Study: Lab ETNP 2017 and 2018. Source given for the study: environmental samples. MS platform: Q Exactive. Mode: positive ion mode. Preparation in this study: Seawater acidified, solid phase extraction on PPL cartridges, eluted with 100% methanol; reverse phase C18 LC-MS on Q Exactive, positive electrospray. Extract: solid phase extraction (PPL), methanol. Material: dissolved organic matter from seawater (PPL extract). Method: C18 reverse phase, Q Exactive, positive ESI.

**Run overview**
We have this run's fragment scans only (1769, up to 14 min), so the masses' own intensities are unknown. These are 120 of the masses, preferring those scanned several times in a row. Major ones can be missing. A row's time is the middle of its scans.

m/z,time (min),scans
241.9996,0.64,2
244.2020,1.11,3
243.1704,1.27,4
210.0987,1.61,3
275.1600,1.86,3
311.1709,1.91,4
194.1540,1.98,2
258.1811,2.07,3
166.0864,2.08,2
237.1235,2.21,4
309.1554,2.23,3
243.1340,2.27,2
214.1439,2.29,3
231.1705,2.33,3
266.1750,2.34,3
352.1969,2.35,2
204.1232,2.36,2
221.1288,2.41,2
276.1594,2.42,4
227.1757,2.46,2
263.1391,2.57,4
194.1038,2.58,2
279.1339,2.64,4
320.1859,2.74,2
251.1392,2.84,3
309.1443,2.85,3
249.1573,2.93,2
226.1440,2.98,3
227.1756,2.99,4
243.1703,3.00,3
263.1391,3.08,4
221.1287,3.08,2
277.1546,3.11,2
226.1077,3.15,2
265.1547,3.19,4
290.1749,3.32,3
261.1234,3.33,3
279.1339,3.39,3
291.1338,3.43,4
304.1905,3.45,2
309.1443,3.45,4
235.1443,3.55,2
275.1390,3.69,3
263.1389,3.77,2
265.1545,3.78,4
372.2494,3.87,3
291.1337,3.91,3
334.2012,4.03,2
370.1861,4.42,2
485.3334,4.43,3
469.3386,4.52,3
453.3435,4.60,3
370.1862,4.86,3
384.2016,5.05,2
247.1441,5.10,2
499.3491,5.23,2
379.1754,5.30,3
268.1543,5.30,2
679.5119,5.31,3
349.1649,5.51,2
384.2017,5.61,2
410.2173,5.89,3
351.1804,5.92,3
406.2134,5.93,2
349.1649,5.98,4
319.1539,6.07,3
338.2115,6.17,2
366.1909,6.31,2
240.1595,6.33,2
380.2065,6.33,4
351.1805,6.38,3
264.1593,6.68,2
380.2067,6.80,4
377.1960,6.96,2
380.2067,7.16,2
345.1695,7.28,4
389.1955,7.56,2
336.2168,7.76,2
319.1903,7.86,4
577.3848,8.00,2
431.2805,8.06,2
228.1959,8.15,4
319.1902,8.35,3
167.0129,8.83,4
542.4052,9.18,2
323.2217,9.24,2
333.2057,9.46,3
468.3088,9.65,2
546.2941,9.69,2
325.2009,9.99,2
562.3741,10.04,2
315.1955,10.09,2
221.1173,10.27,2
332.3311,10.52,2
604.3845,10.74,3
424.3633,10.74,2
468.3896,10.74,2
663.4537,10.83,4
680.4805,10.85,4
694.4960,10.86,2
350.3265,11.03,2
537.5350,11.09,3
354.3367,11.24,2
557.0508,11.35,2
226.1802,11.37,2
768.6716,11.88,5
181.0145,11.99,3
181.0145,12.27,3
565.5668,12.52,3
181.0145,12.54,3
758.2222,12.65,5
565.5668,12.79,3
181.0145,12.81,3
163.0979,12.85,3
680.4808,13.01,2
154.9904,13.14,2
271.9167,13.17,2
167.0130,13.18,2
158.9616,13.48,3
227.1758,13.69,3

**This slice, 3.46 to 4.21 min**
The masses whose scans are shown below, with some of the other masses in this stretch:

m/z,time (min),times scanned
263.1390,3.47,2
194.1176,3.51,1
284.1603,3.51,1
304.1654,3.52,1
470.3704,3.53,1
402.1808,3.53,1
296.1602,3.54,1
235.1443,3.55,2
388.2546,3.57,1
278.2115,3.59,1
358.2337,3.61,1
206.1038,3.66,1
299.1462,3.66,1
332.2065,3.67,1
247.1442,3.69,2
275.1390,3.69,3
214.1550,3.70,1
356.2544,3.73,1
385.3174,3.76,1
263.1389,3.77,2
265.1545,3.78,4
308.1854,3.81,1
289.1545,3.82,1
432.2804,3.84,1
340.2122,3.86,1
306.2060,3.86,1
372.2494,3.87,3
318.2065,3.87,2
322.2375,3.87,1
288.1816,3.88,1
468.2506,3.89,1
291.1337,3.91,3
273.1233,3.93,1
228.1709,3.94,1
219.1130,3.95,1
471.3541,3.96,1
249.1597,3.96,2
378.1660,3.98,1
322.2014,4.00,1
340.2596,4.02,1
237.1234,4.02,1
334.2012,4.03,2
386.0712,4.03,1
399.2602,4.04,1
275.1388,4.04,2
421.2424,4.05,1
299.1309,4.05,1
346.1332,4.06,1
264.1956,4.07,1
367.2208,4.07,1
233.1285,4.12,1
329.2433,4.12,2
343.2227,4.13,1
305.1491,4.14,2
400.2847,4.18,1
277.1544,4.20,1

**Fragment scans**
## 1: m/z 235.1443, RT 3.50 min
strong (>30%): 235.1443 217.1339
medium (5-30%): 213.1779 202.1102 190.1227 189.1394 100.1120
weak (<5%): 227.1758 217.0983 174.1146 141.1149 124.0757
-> The ion is C13H19N2O2+. (p = 0.99).
Fragment ions:
100.1120 C6H14N+
124.0757 C7H10NO+
189.1394 C12H17N2+ (CH2O2 lost)
190.1227 C12H16NO+ (CH3NO lost)
217.1339 C13H17N2O+ (H2O lost)
235.1443 C13H19N2O2+ (precursor)

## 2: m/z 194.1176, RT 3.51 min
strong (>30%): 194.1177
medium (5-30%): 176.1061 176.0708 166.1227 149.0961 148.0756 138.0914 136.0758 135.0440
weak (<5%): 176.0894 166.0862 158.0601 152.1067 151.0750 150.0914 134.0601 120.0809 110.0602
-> C11H16NO2+; most likely C11H15NO2 as [M+H]+. No structure assigned. (p = 0.71).
Fragment ions:
110.0602 C6H8NO+ (C5H8O lost)
120.0809 C8H10N+ (C3H6O2 lost)
134.0601 C8H8NO+ (C3H8O lost)
135.0440 C8H7O2+ (C3H9N lost)
136.0758 C8H10NO+ (C3H6O lost)
138.0914 C8H12NO+ (C3H4O lost)
148.0756 C9H10NO+ (C2H6O lost)
149.0961 C10H13O+ (CH3NO lost)
150.0914 C9H12NO+ (C2H4O lost)
151.0750 C9H11O2+ (C2H5N lost)
152.1067 C9H14NO+ (C2H2O lost)
166.0862 C9H12NO2+ (C2H4 lost)
166.1227 C10H16NO+ (CO lost)
176.1061 C11H14NO+ (H2O lost)
194.1177 C11H16NO2+ (precursor)

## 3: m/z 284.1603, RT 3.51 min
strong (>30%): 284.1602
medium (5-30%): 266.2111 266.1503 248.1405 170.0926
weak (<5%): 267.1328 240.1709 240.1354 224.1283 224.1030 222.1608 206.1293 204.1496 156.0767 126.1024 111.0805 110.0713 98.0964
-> Ion formula probably C13H22N3O4+. (p = 0.85).
Fragment ions:
98.0964 C6H12N+
110.0713 C5H8N3+
111.0805 C7H11O+
126.1024 C6H12N3+
156.0767 C6H10N3O2+
170.0926 C7H12N3O2+
204.1496 C12H18N3+ (CH4O4 lost)
206.1293 C11H16N3O+ (C2H6O3 lost)
222.1608 C12H20N3O+ (CH2O3 lost)
224.1030 C10H14N3O3+ (C3H8O lost)
224.1283 C12H18NO3+ (CH4N2O lost)
240.1709 C12H22N3O2+ (CO2 lost)
266.1503 C13H20N3O3+ (H2O lost)
284.1602 C13H22N3O4+ (precursor)

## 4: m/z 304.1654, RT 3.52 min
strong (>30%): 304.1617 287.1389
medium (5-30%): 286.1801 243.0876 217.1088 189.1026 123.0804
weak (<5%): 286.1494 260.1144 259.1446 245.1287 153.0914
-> Ion formula probably C16H22N3O3+. (p = 0.63).
Fragment ions:
123.0804 C8H11O+
189.1026 C11H13N2O+
217.1088 C13H15NO2+•
245.1287 C14H17N2O2+ (C2H5NO lost)
287.1389 C16H19N2O3+ (NH3 lost)

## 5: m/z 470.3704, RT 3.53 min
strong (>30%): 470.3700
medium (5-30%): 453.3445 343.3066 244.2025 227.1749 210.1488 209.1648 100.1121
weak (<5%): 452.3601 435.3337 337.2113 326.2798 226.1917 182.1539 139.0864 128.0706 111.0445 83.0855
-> C24H48N5O4+; most likely C24H47N5O4 as [M+H]+. No structure assigned. (p = 0.99).
Fragment ions:
83.0855 C6H11+
100.1121 C6H14N+
128.0706 C6H10NO2+
139.0864 C7H11N2O+
182.1539 C11H20NO+
209.1648 C12H21N2O+
210.1488 C12H20NO2+
226.1917 C12H24N3O+
227.1749 C12H23N2O2+
244.2025 C12H26N3O2+
326.2798 C18H36N3O2+
343.3066 C18H39N4O2+
435.3337 C24H43N4O3+ (H2O + NH3 lost)
452.3601 C24H46N5O3+ (H2O lost)
453.3445 C24H45N4O4+ (NH3 lost)
470.3700 C24H48N5O4+ (precursor)

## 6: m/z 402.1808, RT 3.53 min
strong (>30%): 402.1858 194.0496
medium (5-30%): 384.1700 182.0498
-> Candidate ion formulas, none certain: C15H34NO7P2+ 0.20. Precursor loses H2O to 384.1700.

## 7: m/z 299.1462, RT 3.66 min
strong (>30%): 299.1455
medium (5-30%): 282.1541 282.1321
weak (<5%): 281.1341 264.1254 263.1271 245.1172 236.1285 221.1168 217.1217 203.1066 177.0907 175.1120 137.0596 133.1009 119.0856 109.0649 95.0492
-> Ion formula probably C13H24NaO6+. This ion alone may not settle the call.

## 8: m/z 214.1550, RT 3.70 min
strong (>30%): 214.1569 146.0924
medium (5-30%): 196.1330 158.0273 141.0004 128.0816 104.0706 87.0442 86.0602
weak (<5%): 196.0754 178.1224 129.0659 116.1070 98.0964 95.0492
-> Candidate ion formulas, none certain: C10H20N3O2+ 0.15. Precursor loses C5H8 to 146.0924. Fragments with one fitting formula: 146.0924 C5H12N3O2+, 128.0816 C5H10N3O+, 104.0706 C4H10NO2+, 87.0442 C4H7O2+, 86.0602 C4H8NO+.

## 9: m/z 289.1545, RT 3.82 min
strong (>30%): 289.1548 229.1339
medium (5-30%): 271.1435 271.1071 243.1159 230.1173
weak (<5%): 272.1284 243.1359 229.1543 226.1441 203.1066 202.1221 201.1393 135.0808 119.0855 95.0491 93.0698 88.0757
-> C16H21N2O3+; most likely C16H20N2O3 as [M+H]+. No structure assigned. (p = 0.73).
Fragment ions:
88.0757 C4H10NO+
93.0698 C7H9+
95.0491 C6H7O+
119.0855 C9H11+
135.0808 C9H11O+
201.1393 C13H17N2+ (C3H4O3 lost)
202.1221 C13H16NO+ (C3H5NO2 lost)
203.1066 C13H15O2+ (C3H6N2O lost)
229.1339 C14H17N2O+ (C2H4O2 lost)
230.1173 C14H16NO2+ (C2H5NO lost)
271.1435 C16H19N2O2+ (H2O lost)
272.1284 C16H18NO3+ (NH3 lost)
289.1548 C16H21N2O3+ (precursor)

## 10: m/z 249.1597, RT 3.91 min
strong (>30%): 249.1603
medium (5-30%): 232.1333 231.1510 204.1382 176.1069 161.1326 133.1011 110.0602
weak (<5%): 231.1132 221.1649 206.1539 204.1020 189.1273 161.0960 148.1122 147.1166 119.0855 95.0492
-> The ion is C14H21N2O2+. (p = 1.00).
Fragment ions:
95.0492 C6H7O+
110.0602 C6H8NO+
119.0855 C9H11+
133.1011 C10H13+
147.1166 C11H15+
148.1122 C10H14N+
161.0960 C11H13O+ (C3H8N2O lost)
161.1326 C12H17+ (C2H4N2O2 lost)
176.1069 C11H14NO+ (C3H7NO lost)
189.1273 C13H17O+ (CH4N2O lost)
204.1020 C12H14NO2+ (C2H7N lost)
204.1382 C13H18NO+ (CH3NO lost)
206.1539 C13H20NO+ (HNCO lost)
221.1649 C13H21N2O+ (CO lost)
232.1333 C14H18NO2+ (NH3 lost)
249.1603 C14H21N2O2+ (precursor)

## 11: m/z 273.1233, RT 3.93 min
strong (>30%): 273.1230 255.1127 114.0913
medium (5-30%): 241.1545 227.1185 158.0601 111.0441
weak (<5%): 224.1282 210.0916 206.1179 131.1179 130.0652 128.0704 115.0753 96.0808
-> The ion is C15H17N2O3+. (p = 1.00).
Fragment ions:
96.0808 C6H10N+
111.0441 C6H7O2+
114.0913 C6H12NO+
115.0753 C6H11O2+
130.0652 C9H8N+
158.0601 C10H8NO+
206.1179 C12H16NO2+ (C3HNO lost)
227.1185 C14H15N2O+ (CH2O2 lost)
255.1127 C15H15N2O2+ (H2O lost)
273.1230 C15H17N2O3+ (precursor)

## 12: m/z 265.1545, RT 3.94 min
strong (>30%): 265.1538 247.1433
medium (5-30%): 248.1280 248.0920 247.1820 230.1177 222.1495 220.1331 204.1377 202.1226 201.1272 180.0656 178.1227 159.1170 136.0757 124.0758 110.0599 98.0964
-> The ion is C14H21N2O3+. (p = 0.98).
Fragment ions:
98.0964 C6H12N+
110.0599 C6H8NO+
124.0758 C7H10NO+
136.0757 C8H10NO+
159.1170 C12H15+
178.1227 C11H16NO+ (C3H5NO2 lost)
180.0656 C9H10NO3+ (C5H11N lost)
202.1226 C13H16NO+ (CH5NO2 lost)
204.1377 C13H18NO+ (CH3NO2 lost)
220.1331 C13H18NO2+ (CH3NO lost)
222.1495 C13H20NO2+ (HNCO lost)
230.1177 C14H16NO2+ (H2O + NH3 lost)
247.1433 C14H19N2O2+ (H2O lost)
248.1280 C14H18NO3+ (NH3 lost)
265.1538 C14H21N2O3+ (precursor)

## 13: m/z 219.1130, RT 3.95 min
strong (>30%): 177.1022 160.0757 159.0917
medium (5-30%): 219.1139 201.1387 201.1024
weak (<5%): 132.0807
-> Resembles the [M+H]+ spectrum of C5:0 Serotonin (CCCCC(=O)NCCc1c[nH]c2ccc(O)cc12, m/z 261.1598); the precursor differs by -C3H6. Likely C12H14N2O2, observed as [M+H]+. The link is tentative.
Fragment ions:
132.0807 C9H10N+ (C3H5NO2 lost)
159.0917 C10H11N2+ (C2H4O2 lost)
160.0757 C10H10NO+ (C2H5NO lost)
177.1022 C10H13N2O+ (C2H2O lost)
201.1024 C12H13N2O+ (H2O lost)
219.1139 C12H15N2O2+ (precursor)

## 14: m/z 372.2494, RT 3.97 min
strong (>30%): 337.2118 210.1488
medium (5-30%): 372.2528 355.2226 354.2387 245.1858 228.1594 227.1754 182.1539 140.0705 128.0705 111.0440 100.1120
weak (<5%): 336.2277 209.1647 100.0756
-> C18H34N3O5+; most likely C18H33N3O5 as [M+H]+. No structure assigned. (p = 0.76).
Fragment ions:
100.0756 C5H10NO+
100.1120 C6H14N+
111.0440 C6H7O2+
128.0705 C6H10NO2+
140.0705 C7H10NO2+
182.1539 C11H20NO+
209.1647 C12H21N2O+
210.1488 C12H20NO2+
227.1754 C12H23N2O2+
228.1594 C12H22NO3+
245.1858 C12H25N2O3+
337.2118 C18H29N2O4+ (H2O + NH3 lost)
354.2387 C18H32N3O4+ (H2O lost)
355.2226 C18H31N2O5+ (NH3 lost)
372.2528 C18H34N3O5+ (precursor)

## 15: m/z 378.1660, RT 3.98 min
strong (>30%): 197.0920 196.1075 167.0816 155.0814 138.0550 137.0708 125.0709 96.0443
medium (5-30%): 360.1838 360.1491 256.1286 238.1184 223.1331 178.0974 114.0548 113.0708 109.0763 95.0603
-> Ion formula probably C18H24N3O6+. (p = 0.84).
Fragment ions:
95.0603 C5H7N2+
96.0443 C5H6NO+
109.0763 C6H9N2+
113.0708 C5H9N2O+
114.0548 C5H8NO2+
125.0709 C6H9N2O+
137.0708 C7H9N2O+
138.0550 C7H8NO2+
155.0814 C7H11N2O2+
167.0816 C8H11N2O2+
178.0974 C9H12N3O+
196.1075 C9H14N3O2+
197.0920 C9H13N2O3+
223.1331 C13H19O3+
238.1184 C11H16N3O3+
256.1286 C11H18N3O4+

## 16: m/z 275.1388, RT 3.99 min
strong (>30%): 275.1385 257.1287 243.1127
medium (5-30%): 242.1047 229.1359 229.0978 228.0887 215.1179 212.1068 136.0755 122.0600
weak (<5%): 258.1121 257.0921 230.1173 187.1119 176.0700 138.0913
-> The ion is C15H19N2O3+. (p = 0.99).
Fragment ions:
122.0600 C7H8NO+
136.0755 C8H10NO+
138.0913 C8H12NO+
187.1119 C13H15O+ (C2H4N2O2 lost)
212.1068 C14H14NO+ (CH5NO2 lost)
215.1179 C13H15N2O+ (C2H4O2 lost)
229.0978 C13H13N2O2+ (C2H6O lost)
230.1173 C14H16NO2+ (CH3NO lost)
242.1047 C14H14N2O2+•
243.1127 C14H15N2O2+ (CH4O lost)
257.1287 C15H17N2O2+ (H2O lost)
258.1121 C15H16NO3+ (NH3 lost)
275.1385 C15H19N2O3+ (precursor)

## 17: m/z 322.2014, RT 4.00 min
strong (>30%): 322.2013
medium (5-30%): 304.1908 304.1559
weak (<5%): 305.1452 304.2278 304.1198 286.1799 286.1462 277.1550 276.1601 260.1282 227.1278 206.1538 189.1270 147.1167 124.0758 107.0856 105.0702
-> The ion is C18H28NO4+. (p = 0.95).
Fragment ions:
105.0702 C8H9+
107.0856 C8H11+
124.0758 C7H10NO+
147.1167 C11H15+
189.1270 C13H17O+
206.1538 C13H20NO+
227.1278 C12H19O4+ (C6H9N lost)
260.1282 C15H18NO3+
276.1601 C16H22NO3+ (C2H6O lost)
286.1799 C18H24NO2+ (2 H2O lost)
304.1908 C18H26NO3+ (H2O lost)
322.2013 C18H28NO4+ (precursor)

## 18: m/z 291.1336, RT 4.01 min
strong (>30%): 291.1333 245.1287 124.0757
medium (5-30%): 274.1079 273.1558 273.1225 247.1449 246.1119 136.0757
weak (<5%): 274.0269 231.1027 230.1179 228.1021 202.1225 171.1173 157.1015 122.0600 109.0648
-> The ion is C15H19N2O4+. (p = 1.00).
Fragment ions:
109.0648 C7H9O+
122.0600 C7H8NO+
124.0757 C7H10NO+
136.0757 C8H10NO+
157.1015 C12H13+
171.1173 C13H15+
202.1225 C13H16NO+ (C2H3NO3 lost)
228.1021 C14H14NO2+ (CH5NO2 lost)
230.1179 C14H16NO2+ (CH3NO2 lost)
245.1287 C14H17N2O2+ (CH2O2 lost)
246.1119 C14H16NO3+ (CH3NO lost)
247.1449 C14H19N2O2+ (CO2 lost)
273.1225 C15H17N2O3+ (H2O lost)
274.1079 C15H16NO4+ (NH3 lost)
291.1333 C15H19N2O4+ (precursor)

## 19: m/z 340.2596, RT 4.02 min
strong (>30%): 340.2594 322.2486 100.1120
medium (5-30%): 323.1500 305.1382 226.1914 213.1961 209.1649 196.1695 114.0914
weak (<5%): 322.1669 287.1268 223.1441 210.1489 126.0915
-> C18H34N3O3+; most likely C18H33N3O3 as [M+H]+. No structure assigned. (p = 0.91). Likely class: Lactams.
Fragment ions:
100.1120 C6H14N+
114.0914 C6H12NO+
196.1695 C12H22NO+
209.1649 C12H21N2O+
210.1489 C12H20NO2+
213.1961 C12H25N2O+
223.1441 C12H19N2O2+
226.1914 C12H24N3O+
322.2486 C18H32N3O2+ (H2O lost)
340.2594 C18H34N3O3+ (precursor)
Candidates for C18H33N3O3 [M+H]+, with the chance of each:
O=C1CCCCCNC(=O)CCCCC(=O)NCCCCCCN1 (in silico) (0.17)
O=C1CCCCCNC(=O)CCCCCNC(=O)CCCCCN1 (0.12)
none of these (0.71)

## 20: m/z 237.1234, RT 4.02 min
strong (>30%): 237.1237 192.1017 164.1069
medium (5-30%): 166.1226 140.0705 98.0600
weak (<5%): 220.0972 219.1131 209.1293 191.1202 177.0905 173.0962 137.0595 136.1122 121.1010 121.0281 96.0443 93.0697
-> The ion is C12H17N2O3+. (p = 1.00).
Fragment ions:
96.0443 C5H6NO+
98.0600 C5H8NO+
121.0281 C7H5O2+
121.1010 C9H13+
137.0595 C8H9O2+
140.0705 C7H10NO2+ (C5H7NO lost)
164.1069 C10H14NO+ (C2H3NO2 lost)
166.1226 C10H16NO+ (C2HNO2 lost)
177.0905 C11H13O2+ (CH4N2O lost)
192.1017 C11H14NO2+ (CH3NO lost)
209.1293 C11H17N2O2+ (CO lost)
219.1131 C12H15N2O2+ (H2O lost)
220.0972 C12H14NO3+ (NH3 lost)
237.1237 C12H17N2O3+ (precursor)

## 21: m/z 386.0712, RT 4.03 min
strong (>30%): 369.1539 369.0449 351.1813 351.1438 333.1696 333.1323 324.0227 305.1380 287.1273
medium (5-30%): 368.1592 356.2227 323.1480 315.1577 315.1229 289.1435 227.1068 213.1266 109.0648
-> Precursor loses NH3 to 369.0449. Fragments with one fitting formula: 109.0648 C7H9O+.

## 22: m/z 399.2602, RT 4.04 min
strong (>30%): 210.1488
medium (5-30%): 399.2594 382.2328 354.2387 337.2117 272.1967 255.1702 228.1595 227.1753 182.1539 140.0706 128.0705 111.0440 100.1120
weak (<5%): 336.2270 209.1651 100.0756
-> C19H35N4O5+; most likely C19H34N4O5 as [M+H]+. No structure assigned. (p = 0.89). Likely class: Carboxylic acids and derivatives.
Fragment ions:
100.0756 C5H10NO+
100.1120 C6H14N+
111.0440 C6H7O2+
128.0705 C6H10NO2+
140.0706 C7H10NO2+
182.1539 C11H20NO+
209.1651 C12H21N2O+
210.1488 C12H20NO2+
227.1753 C12H23N2O2+
228.1595 C12H22NO3+
255.1702 C13H23N2O3+
272.1967 C13H26N3O3+
337.2117 C18H29N2O4+ (CH6N2O lost)
354.2387 C18H32N3O4+ (CH3NO lost)
382.2328 C19H32N3O5+ (NH3 lost)
399.2594 C19H35N4O5+ (precursor)

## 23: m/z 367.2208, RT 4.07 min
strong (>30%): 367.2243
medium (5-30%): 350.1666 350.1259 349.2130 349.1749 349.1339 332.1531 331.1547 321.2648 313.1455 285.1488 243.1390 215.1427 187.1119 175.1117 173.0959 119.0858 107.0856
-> Fragments with one fitting formula: 119.0858 C9H11+, 107.0856 C8H11+.

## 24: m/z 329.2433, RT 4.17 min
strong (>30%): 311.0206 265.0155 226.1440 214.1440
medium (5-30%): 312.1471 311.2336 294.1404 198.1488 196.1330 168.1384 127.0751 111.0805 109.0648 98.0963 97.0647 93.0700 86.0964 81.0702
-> C17H33N2O4+; most likely C17H32N2O4 as [M+H]+. No structure assigned. This scan alone may not settle the call. (p = 0.85).
Fragment ions:
81.0702 C6H9+
86.0964 C5H12N+
93.0700 C7H9+
97.0647 C6H9O+
98.0963 C6H12N+
109.0648 C7H9O+
111.0805 C7H11O+
127.0751 C7H11O2+
168.1384 C10H18NO+
196.1330 C11H18NO2+
198.1488 C11H20NO2+
214.1440 C11H20NO3+
226.1440 C12H20NO3+
311.2336 C17H31N2O3+ (H2O lost)

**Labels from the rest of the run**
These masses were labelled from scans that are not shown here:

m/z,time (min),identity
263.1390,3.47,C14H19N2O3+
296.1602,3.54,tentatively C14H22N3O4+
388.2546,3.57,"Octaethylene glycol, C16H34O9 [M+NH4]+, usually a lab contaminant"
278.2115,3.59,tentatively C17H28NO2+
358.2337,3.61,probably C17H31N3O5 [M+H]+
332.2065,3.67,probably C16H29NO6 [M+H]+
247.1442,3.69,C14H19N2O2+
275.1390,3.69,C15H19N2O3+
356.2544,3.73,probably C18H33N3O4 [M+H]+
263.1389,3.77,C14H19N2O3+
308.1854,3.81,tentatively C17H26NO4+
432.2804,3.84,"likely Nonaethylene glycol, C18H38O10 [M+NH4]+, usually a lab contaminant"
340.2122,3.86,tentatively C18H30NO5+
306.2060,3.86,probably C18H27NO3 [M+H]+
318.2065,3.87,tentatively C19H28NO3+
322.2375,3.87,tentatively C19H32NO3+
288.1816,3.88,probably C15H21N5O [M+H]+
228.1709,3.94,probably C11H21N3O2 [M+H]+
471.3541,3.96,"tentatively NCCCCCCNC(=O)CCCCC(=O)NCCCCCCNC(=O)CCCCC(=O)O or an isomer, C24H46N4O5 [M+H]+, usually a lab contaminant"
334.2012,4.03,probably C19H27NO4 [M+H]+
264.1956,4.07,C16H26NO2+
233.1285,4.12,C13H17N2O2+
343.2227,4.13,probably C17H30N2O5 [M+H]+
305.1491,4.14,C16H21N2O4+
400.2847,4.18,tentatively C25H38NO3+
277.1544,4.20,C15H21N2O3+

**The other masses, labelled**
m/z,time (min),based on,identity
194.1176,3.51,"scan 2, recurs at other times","probably C11H15NO2 [M+H]+ (perhaps background, or a peak's tail)"
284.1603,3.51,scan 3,tentatively C13H22N3O4+
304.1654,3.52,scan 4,tentatively C16H22N3O3+
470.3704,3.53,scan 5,probably C24H47N5O4 [M+H]+
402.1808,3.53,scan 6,unassigned
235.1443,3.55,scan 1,C13H19N2O2+
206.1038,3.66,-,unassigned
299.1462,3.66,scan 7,tentatively C13H24NaO6+
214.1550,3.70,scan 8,unassigned
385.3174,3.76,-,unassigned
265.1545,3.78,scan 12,C14H21N2O3+
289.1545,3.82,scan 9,probably C16H20N2O3 [M+H]+
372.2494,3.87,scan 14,probably C18H33N3O5 [M+H]+
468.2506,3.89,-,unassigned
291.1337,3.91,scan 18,C15H19N2O4+
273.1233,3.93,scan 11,C15H17N2O3+
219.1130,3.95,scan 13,probably C12H14N2O2 [M+H]+
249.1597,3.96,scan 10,C14H21N2O2+
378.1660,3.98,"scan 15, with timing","tentatively C18H24N3O6+, though it may just be [M+2Na-H]+ of the molecule that gives 334.2012 (C19H27NO4)"
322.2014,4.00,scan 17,C18H28NO4+
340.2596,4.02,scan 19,probably C18H33N3O3 [M+H]+
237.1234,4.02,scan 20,C12H17N2O3+
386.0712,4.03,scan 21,unassigned
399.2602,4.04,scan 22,probably C19H34N4O5 [M+H]+
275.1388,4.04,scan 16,C15H19N2O3+
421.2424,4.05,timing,probably [M+Na]+ of the molecule that gives 399.2602 (C19H34N4O5)
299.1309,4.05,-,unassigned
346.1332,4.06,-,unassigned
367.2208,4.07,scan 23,unassigned
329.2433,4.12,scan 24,probably C17H32N2O4 [M+H]+

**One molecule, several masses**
- At 4.04 min, 2 masses probably come from one molecule, C19H34N4O5: 399.2602 [M+H]+ and 421.2424 [M+Na]+.